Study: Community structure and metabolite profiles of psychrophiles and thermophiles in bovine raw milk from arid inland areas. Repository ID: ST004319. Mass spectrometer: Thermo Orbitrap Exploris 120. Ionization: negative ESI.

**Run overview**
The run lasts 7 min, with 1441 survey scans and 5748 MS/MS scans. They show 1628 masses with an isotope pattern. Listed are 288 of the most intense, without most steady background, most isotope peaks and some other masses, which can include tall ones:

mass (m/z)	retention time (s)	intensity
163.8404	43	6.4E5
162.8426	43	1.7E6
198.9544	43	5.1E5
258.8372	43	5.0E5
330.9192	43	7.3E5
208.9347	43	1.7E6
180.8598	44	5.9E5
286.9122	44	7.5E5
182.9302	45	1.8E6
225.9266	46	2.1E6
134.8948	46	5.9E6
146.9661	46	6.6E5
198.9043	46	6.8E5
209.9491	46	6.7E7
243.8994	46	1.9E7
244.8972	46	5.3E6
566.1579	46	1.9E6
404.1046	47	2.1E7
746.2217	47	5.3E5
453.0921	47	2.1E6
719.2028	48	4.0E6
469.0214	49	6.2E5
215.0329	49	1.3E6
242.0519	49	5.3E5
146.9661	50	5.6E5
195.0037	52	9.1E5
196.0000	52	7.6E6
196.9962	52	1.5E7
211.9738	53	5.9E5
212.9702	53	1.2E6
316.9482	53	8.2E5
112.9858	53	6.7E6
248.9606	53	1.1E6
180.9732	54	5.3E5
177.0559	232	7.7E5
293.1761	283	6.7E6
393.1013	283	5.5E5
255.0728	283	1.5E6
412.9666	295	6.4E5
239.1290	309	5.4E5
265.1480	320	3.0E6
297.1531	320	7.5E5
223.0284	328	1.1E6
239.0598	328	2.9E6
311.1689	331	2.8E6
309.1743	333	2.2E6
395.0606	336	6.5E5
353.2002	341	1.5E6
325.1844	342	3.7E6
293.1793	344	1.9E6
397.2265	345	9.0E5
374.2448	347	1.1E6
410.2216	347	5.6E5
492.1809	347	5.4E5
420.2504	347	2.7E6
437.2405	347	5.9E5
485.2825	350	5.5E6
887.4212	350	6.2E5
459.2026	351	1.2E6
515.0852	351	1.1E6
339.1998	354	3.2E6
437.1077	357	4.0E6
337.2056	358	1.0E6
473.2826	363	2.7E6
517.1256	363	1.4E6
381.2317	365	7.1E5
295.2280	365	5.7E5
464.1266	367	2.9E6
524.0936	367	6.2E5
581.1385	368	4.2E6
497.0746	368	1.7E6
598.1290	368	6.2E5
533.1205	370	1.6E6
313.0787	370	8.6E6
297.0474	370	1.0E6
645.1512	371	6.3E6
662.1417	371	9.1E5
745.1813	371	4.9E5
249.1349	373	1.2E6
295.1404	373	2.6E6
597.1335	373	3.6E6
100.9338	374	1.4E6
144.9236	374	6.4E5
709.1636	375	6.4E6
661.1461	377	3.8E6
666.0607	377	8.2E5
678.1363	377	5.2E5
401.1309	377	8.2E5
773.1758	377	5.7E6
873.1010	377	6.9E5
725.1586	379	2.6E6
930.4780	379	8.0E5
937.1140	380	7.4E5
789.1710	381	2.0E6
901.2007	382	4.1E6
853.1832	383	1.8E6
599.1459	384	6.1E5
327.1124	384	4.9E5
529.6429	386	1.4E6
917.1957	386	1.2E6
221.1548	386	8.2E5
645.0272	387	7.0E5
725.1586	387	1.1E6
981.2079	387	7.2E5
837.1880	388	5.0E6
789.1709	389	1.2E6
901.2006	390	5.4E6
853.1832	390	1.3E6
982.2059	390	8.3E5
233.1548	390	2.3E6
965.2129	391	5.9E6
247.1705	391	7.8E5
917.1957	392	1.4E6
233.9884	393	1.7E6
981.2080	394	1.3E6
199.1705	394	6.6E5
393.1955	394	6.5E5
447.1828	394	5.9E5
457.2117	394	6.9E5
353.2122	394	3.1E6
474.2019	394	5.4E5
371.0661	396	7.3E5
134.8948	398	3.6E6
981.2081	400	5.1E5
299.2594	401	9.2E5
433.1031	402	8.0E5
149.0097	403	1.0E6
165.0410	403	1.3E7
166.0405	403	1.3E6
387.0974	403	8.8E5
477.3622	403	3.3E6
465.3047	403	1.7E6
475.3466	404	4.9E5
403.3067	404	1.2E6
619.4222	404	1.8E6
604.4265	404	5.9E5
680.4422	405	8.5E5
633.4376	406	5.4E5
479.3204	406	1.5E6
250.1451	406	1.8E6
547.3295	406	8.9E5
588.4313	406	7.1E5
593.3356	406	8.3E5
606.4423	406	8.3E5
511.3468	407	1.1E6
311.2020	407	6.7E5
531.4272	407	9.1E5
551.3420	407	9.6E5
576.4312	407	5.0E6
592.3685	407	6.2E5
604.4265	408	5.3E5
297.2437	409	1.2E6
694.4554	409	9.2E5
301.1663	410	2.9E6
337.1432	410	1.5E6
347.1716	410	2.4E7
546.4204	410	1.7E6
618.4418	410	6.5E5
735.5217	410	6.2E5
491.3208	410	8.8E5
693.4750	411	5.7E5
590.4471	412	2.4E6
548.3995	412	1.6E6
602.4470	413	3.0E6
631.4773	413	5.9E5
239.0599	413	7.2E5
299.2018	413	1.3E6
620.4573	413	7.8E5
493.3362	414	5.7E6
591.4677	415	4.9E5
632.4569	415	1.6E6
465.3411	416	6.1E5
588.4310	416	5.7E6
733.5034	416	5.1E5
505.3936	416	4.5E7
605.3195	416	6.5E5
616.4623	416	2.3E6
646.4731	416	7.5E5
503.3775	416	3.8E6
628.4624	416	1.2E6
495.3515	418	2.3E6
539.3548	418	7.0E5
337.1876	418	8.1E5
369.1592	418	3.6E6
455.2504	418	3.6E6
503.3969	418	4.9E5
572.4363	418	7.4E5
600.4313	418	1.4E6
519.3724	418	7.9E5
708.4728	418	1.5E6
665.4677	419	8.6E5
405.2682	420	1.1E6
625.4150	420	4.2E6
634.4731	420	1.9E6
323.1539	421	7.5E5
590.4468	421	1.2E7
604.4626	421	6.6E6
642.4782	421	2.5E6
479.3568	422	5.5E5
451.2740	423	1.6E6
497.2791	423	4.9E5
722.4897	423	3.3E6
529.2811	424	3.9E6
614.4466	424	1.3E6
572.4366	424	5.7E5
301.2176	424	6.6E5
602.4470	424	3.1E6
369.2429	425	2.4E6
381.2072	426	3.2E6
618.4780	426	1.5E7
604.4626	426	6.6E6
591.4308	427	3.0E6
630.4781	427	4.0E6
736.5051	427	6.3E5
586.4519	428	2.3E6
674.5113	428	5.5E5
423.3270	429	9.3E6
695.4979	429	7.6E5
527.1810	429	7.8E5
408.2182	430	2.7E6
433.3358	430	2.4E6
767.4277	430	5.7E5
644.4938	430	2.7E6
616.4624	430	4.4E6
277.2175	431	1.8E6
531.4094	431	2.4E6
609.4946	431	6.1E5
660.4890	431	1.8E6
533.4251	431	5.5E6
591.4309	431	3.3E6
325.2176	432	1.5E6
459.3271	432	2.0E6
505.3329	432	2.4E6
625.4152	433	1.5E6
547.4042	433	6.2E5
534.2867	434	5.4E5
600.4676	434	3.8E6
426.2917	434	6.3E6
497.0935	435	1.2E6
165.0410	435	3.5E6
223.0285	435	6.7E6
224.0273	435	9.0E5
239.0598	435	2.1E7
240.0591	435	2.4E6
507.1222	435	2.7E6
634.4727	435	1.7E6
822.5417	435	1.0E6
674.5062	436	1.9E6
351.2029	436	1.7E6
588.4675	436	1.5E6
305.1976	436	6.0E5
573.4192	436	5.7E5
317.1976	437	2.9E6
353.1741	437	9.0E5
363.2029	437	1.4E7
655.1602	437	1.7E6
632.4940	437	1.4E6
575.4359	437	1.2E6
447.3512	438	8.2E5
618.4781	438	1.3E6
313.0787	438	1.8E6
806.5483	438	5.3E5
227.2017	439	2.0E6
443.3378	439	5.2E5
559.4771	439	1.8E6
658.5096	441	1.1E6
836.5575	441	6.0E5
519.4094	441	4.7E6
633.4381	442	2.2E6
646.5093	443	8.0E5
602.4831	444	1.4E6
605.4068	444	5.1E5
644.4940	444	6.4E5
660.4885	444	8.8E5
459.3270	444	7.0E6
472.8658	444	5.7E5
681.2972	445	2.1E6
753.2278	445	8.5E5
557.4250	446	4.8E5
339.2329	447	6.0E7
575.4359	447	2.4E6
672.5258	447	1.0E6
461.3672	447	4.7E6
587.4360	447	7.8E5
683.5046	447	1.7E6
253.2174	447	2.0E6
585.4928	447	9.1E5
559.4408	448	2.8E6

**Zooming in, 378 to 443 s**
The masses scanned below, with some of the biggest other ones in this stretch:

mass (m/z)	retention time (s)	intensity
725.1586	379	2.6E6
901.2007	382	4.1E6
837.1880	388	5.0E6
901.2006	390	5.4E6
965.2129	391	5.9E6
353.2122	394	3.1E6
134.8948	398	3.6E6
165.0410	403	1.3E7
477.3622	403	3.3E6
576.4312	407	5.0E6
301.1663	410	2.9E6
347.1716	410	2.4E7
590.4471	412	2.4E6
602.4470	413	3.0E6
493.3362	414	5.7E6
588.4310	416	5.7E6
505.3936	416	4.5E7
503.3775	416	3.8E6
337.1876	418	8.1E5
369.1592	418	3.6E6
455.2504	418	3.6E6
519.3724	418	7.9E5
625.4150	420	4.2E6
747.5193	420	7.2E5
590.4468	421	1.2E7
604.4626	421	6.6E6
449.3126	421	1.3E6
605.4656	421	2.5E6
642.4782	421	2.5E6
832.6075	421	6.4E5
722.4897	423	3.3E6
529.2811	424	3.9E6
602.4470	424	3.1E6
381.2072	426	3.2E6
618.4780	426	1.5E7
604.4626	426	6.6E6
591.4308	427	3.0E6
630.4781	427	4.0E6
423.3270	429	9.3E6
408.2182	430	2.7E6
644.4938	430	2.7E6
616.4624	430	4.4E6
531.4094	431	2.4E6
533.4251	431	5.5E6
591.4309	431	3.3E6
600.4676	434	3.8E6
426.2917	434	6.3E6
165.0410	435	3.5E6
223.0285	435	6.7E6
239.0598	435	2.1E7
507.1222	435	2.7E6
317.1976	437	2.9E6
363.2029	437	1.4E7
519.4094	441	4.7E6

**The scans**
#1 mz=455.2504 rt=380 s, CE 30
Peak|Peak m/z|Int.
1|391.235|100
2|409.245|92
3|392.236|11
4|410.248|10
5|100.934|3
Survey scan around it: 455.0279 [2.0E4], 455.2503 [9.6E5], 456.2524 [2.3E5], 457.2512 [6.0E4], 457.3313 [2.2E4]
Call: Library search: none. No confident formula. Losses from the precursor: CH2O2 to 409.245, CH2O2 + H2O to 391.235.

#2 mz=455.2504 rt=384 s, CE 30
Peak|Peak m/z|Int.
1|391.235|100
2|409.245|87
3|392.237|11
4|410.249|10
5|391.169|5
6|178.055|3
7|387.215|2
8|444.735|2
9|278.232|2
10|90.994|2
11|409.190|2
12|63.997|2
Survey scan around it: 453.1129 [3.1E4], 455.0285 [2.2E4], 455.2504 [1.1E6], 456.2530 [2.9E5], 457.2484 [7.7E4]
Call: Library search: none. No confident formula. Losses from the precursor: CH2O2 to 409.245, CH2O2 + H2O to 391.235.

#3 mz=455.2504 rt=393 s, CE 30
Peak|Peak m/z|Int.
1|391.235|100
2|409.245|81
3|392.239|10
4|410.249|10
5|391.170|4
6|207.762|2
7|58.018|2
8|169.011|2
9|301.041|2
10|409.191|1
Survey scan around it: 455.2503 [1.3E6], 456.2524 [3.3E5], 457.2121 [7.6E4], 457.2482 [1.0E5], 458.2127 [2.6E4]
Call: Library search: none. No confident formula. Losses from the precursor: CH2O2 to 409.245, CH2O2 + H2O to 391.235.

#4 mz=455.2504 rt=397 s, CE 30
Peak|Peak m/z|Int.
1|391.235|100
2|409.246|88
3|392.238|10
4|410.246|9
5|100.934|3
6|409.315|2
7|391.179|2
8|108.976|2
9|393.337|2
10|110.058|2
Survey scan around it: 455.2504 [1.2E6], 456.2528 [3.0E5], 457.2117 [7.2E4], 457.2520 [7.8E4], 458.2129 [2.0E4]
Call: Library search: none. No confident formula. Losses from the precursor: CH2O2 to 409.246, CH2O2 + H2O to 391.235.

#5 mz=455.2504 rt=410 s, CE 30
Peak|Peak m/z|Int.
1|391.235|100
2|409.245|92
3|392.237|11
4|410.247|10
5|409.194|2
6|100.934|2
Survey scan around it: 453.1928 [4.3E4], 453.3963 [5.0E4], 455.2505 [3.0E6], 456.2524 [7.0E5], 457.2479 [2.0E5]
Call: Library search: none. No confident formula. Losses from the precursor: CH2O2 to 409.245, CH2O2 + H2O to 391.235.

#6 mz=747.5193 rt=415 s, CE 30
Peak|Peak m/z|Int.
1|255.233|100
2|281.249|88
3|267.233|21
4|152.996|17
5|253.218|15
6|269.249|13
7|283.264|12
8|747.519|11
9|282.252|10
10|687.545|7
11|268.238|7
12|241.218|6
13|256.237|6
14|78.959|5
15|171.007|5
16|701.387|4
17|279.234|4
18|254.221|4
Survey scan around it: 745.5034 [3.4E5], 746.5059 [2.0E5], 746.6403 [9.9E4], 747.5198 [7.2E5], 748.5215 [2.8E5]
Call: Level 3: PG 16:0_18:1 | C40H77O10P | [M-H]-.
Peak formulas, by exact mass: 78.959 O3P-; 152.996 C3H6O5P-; 171.007 C3H8O6P-; 241.218 C15H29O2-; 253.218 C16H29O2-; 255.233 C16H31O2-; 267.233 C17H31O2-; 269.249 C17H33O2-; 279.234 C18H31O2-; 281.249 C18H33O2-; 283.264 C18H35O2-; 747.519 C40H76O10P- precursor

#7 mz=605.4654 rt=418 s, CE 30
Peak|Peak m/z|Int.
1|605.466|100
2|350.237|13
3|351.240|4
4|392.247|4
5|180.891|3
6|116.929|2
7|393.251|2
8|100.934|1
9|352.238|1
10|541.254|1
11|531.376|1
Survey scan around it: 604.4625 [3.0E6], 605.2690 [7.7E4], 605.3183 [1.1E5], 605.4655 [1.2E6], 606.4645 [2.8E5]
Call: Ion C33H66NO6S-, likely [M-H]- of C33H67NO6S; structure open. What was isolated is the M+1 isotope of that ion. Confidence 0.75.

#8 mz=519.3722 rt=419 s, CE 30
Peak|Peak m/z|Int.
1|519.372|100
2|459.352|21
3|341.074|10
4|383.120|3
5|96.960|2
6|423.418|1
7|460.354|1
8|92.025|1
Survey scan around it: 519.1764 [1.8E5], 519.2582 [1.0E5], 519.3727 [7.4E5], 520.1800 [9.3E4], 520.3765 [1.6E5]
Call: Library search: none. No confident formula. Losses from the precursor: C2H4O2 to 459.352.

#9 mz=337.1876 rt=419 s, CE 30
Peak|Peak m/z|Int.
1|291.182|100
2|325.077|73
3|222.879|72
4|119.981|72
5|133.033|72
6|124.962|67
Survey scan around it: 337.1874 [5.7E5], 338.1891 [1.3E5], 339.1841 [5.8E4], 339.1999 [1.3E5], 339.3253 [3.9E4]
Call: Tentative composition C15H29O8-. Much of the strong signal is not assigned to this ion.

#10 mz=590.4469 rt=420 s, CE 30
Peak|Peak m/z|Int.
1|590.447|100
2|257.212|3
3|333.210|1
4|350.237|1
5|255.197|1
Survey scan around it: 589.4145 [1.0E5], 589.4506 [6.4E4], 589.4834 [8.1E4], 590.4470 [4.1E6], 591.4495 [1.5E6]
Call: Ion C32H64NO6S-, likely [M-H]- of C32H65NO6S; structure open. Confidence 0.93.
Peak formulas, by exact mass: 255.197 C15H27O3-; 257.212 C15H29O3-; 350.237 C17H36NO4S-; 590.447 C32H64NO6S- precursor
Structure candidates for C32H65NO6S [M-H]-, most likely first: CC(C)CCCCCCCCCCCC(O)C(CS(=O)(=O)O)NC(=O)C(O)CCCCCCCCCCC(C)C: 0.46; CCCCCCCCCCCCCCC(O)C(CS(=O)(=O)O)NC(=O)C(O)CCCCCCCCCCCCC: 0.22; none of these: 0.32

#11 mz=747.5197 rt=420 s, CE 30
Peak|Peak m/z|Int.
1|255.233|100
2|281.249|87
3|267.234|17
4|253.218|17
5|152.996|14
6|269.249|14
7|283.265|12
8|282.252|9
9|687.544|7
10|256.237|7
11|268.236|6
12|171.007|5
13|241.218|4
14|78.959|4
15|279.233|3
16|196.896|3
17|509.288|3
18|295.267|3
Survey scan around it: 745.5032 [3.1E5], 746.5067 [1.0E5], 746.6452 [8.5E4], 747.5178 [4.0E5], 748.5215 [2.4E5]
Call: [M-H]- of PG 16:0_18:1, C40H77O10P (rule-based lipid annotation).
Peak formulas, by exact mass: 78.959 O3P-; 152.996 C3H6O5P-; 171.007 C3H8O6P-; 241.218 C15H29O2-; 253.218 C16H29O2-; 255.233 C16H31O2-; 267.234 C17H31O2-; 269.249 C17H33O2-; 281.249 C18H33O2-; 283.265 C18H35O2-

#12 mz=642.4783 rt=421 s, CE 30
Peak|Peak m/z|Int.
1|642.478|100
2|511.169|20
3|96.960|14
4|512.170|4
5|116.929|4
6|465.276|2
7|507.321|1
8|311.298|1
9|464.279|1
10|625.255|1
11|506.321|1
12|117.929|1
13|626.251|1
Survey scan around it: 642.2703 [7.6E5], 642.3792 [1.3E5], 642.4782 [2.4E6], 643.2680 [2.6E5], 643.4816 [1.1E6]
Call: Tentative composition C36H68NO6S-.

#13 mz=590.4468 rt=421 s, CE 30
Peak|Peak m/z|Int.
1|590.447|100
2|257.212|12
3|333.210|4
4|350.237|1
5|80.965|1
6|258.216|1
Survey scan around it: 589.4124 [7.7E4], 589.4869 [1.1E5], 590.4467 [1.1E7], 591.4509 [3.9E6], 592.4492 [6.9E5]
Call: Ion formula C32H64NO6S-; adduct and structure open. Confidence 0.97. Class: Fatty Acyls.
Peak formulas, by exact mass: 80.965 HO3S-; 257.212 C15H29O3-; 333.210 C17H33O4S-; 350.237 C17H36NO4S-; 590.447 C32H64NO6S- precursor

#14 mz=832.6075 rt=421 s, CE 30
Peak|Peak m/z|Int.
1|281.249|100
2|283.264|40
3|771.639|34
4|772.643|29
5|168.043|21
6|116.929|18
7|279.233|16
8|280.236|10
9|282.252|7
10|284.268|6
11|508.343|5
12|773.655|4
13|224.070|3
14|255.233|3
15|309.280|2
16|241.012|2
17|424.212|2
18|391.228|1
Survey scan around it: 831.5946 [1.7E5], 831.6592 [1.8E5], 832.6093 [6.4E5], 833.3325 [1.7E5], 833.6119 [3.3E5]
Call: Lipid PC 36:1 (C44H86NO8P, [M+HCOO]-); chains and positions are not fixed. Confidence 0.97.
Peak formulas, by exact mass: 168.043 C4H11NO4P-; 279.233 C18H31O2-; 281.249 C18H33O2-; 283.264 C18H35O2-; 508.343 C25H51NO7P-

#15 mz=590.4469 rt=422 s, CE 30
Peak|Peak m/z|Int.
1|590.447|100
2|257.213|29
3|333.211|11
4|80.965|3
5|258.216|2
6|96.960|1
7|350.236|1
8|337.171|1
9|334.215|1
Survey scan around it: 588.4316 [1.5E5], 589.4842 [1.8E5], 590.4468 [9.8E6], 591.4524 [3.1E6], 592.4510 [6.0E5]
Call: Ion formula C32H64NO6S-; adduct and structure open. Confidence 0.97.
Peak formulas, by exact mass: 80.965 HO3S-; 96.960 HO4S-; 257.213 C15H29O3-; 333.211 C17H33O4S-; 350.236 C17H36NO4S-; 590.447 C32H64NO6S- precursor

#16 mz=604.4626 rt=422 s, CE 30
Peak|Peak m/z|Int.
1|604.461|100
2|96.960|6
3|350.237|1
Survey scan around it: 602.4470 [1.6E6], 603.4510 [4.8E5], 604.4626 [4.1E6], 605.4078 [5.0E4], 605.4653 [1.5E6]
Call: Ion C33H66NO6S-, likely [M-H]- of C33H67NO6S; structure open. A better scan would help confirm this. Confidence 0.75.
Peak formulas, by exact mass: 96.960 HO4S-; 350.237 C17H36NO4S-; 604.461 C33H66NO6S- precursor

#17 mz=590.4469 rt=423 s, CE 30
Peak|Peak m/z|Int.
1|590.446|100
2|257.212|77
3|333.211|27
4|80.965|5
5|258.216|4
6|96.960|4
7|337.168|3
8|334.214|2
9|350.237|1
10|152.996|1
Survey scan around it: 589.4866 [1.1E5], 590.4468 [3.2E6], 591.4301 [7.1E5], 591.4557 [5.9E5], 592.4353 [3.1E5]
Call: Ion C32H64NO6S-, likely [M-H]- of C32H65NO6S; structure open. Confidence 0.96.
Peak formulas, by exact mass: 80.965 HO3S-; 96.960 HO4S-; 257.212 C15H29O3-; 333.211 C17H33O4S-; 590.446 C32H64NO6S- precursor
Structure candidates for C32H65NO6S [M-H]-, most likely first: CC(C)CCCCCCCCCCCC(O)C(CS(=O)(=O)O)NC(=O)C(O)CCCCCCCCCCC(C)C: 0.46; CCCCCCCCCCCCCCC(O)C(CS(=O)(=O)O)NC(=O)C(O)CCCCCCCCCCCCC: 0.22; none of these: 0.32

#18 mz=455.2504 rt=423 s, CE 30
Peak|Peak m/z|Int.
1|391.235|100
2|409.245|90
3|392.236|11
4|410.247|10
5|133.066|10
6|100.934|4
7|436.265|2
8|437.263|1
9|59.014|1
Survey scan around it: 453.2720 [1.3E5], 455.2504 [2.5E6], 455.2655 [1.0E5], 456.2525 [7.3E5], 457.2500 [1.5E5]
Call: Precursor ion composition C20H39O11-; no structure assigned.
Peak formulas, by exact mass: 133.066 C9H9O-; 391.235 C19H35O8- (loss of CH2O2 + H2O); 409.245 C19H37O9- (loss of CH2O2)

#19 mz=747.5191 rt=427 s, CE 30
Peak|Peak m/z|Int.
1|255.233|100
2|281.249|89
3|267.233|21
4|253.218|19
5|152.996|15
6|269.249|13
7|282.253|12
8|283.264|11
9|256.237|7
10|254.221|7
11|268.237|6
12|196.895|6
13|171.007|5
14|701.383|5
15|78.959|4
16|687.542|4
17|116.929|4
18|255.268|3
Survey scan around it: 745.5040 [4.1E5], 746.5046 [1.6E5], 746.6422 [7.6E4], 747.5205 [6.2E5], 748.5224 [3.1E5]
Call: Fragments are those of a phosphatidylglycerol (or its isomer BMP). Mass fits PG 16:0_18:1, C40H77O10P, as [M-H]-.
Peak formulas, by exact mass: 78.959 O3P-; 152.996 C3H6O5P-; 171.007 C3H8O6P-; 253.218 C16H29O2-; 255.233 C16H31O2-; 267.233 C17H31O2-; 269.249 C17H33O2-; 281.249 C18H33O2-; 283.264 C18H35O2-

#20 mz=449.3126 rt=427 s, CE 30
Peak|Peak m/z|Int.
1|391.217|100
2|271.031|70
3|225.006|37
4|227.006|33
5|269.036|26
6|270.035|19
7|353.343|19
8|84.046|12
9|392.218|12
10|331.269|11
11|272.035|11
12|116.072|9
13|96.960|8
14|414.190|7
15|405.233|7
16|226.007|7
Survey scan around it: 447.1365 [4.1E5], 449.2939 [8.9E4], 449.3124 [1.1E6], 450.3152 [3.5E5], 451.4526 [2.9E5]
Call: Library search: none. No confident formula.

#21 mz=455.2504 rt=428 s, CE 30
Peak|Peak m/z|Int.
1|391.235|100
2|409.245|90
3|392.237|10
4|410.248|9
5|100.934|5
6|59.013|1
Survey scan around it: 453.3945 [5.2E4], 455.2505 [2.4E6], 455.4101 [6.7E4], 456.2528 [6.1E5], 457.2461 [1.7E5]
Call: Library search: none. No confident formula. Losses from the precursor: CH2O2 to 409.245, CH2O2 + H2O to 391.235.

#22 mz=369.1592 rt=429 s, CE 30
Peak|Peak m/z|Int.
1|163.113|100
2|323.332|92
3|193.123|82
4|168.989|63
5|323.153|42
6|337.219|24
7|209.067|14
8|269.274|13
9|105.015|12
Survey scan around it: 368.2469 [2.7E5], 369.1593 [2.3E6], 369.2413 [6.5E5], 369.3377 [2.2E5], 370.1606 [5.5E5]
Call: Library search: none. No confident formula. Losses from the precursor: CH2O2 to 323.153.

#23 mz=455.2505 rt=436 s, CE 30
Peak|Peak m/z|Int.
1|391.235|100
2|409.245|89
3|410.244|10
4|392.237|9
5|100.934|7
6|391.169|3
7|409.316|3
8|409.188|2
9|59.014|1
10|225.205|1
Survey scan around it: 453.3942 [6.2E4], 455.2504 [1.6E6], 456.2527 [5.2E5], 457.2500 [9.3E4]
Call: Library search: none. Formula candidates: C20H39O11-, score 0.82. Assuming C20H39O11-: fragments: 409.245 C19H37O9-, 391.235 C19H35O8-. Losses from the precursor: CH2O2 to 409.245, CH2O2 + H2O to 391.235.

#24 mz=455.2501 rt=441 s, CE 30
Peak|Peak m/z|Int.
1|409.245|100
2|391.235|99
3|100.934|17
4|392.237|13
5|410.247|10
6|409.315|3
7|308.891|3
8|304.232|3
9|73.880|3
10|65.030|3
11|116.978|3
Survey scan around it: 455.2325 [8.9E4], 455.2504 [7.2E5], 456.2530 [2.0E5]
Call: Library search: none. No confident formula. Losses from the precursor: CH2O2 to 409.245, CH2O2 + H2O to 391.235.

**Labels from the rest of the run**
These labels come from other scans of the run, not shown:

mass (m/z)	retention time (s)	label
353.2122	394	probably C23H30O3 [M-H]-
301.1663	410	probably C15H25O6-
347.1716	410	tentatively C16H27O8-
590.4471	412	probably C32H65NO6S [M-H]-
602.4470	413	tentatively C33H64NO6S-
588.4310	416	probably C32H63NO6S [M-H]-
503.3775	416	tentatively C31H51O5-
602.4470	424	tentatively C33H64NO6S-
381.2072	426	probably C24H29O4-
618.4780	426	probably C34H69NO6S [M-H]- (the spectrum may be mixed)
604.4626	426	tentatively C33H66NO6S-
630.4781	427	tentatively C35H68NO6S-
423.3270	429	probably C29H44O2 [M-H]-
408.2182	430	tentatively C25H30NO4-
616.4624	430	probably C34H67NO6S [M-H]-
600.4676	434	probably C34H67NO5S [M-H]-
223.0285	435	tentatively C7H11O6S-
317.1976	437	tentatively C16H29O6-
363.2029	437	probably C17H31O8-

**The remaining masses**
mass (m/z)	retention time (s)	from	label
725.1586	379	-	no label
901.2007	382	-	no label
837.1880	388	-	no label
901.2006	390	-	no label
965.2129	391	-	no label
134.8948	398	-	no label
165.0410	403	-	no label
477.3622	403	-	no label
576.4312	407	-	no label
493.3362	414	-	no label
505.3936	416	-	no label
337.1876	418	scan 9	tentatively C15H29O8- (the spectrum may be mixed)
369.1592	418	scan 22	no label
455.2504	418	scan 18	C20H39O11-
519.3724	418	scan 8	no label
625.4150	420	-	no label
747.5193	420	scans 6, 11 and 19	PG 16:0_18:1 or its isomer BMP, C40H77O10P [M-H]-
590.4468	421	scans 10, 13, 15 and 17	probably C32H65NO6S [M-H]-
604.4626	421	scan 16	probably C33H67NO6S [M-H]-
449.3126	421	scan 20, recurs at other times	no label (perhaps background, or a peak's tail)
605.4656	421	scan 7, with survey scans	probably an isotope peak of 604.4626
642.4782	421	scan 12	tentatively C36H68NO6S-
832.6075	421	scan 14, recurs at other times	PC 36:1, C44H86NO8P [M+HCOO]- (perhaps background, or a peak's tail)
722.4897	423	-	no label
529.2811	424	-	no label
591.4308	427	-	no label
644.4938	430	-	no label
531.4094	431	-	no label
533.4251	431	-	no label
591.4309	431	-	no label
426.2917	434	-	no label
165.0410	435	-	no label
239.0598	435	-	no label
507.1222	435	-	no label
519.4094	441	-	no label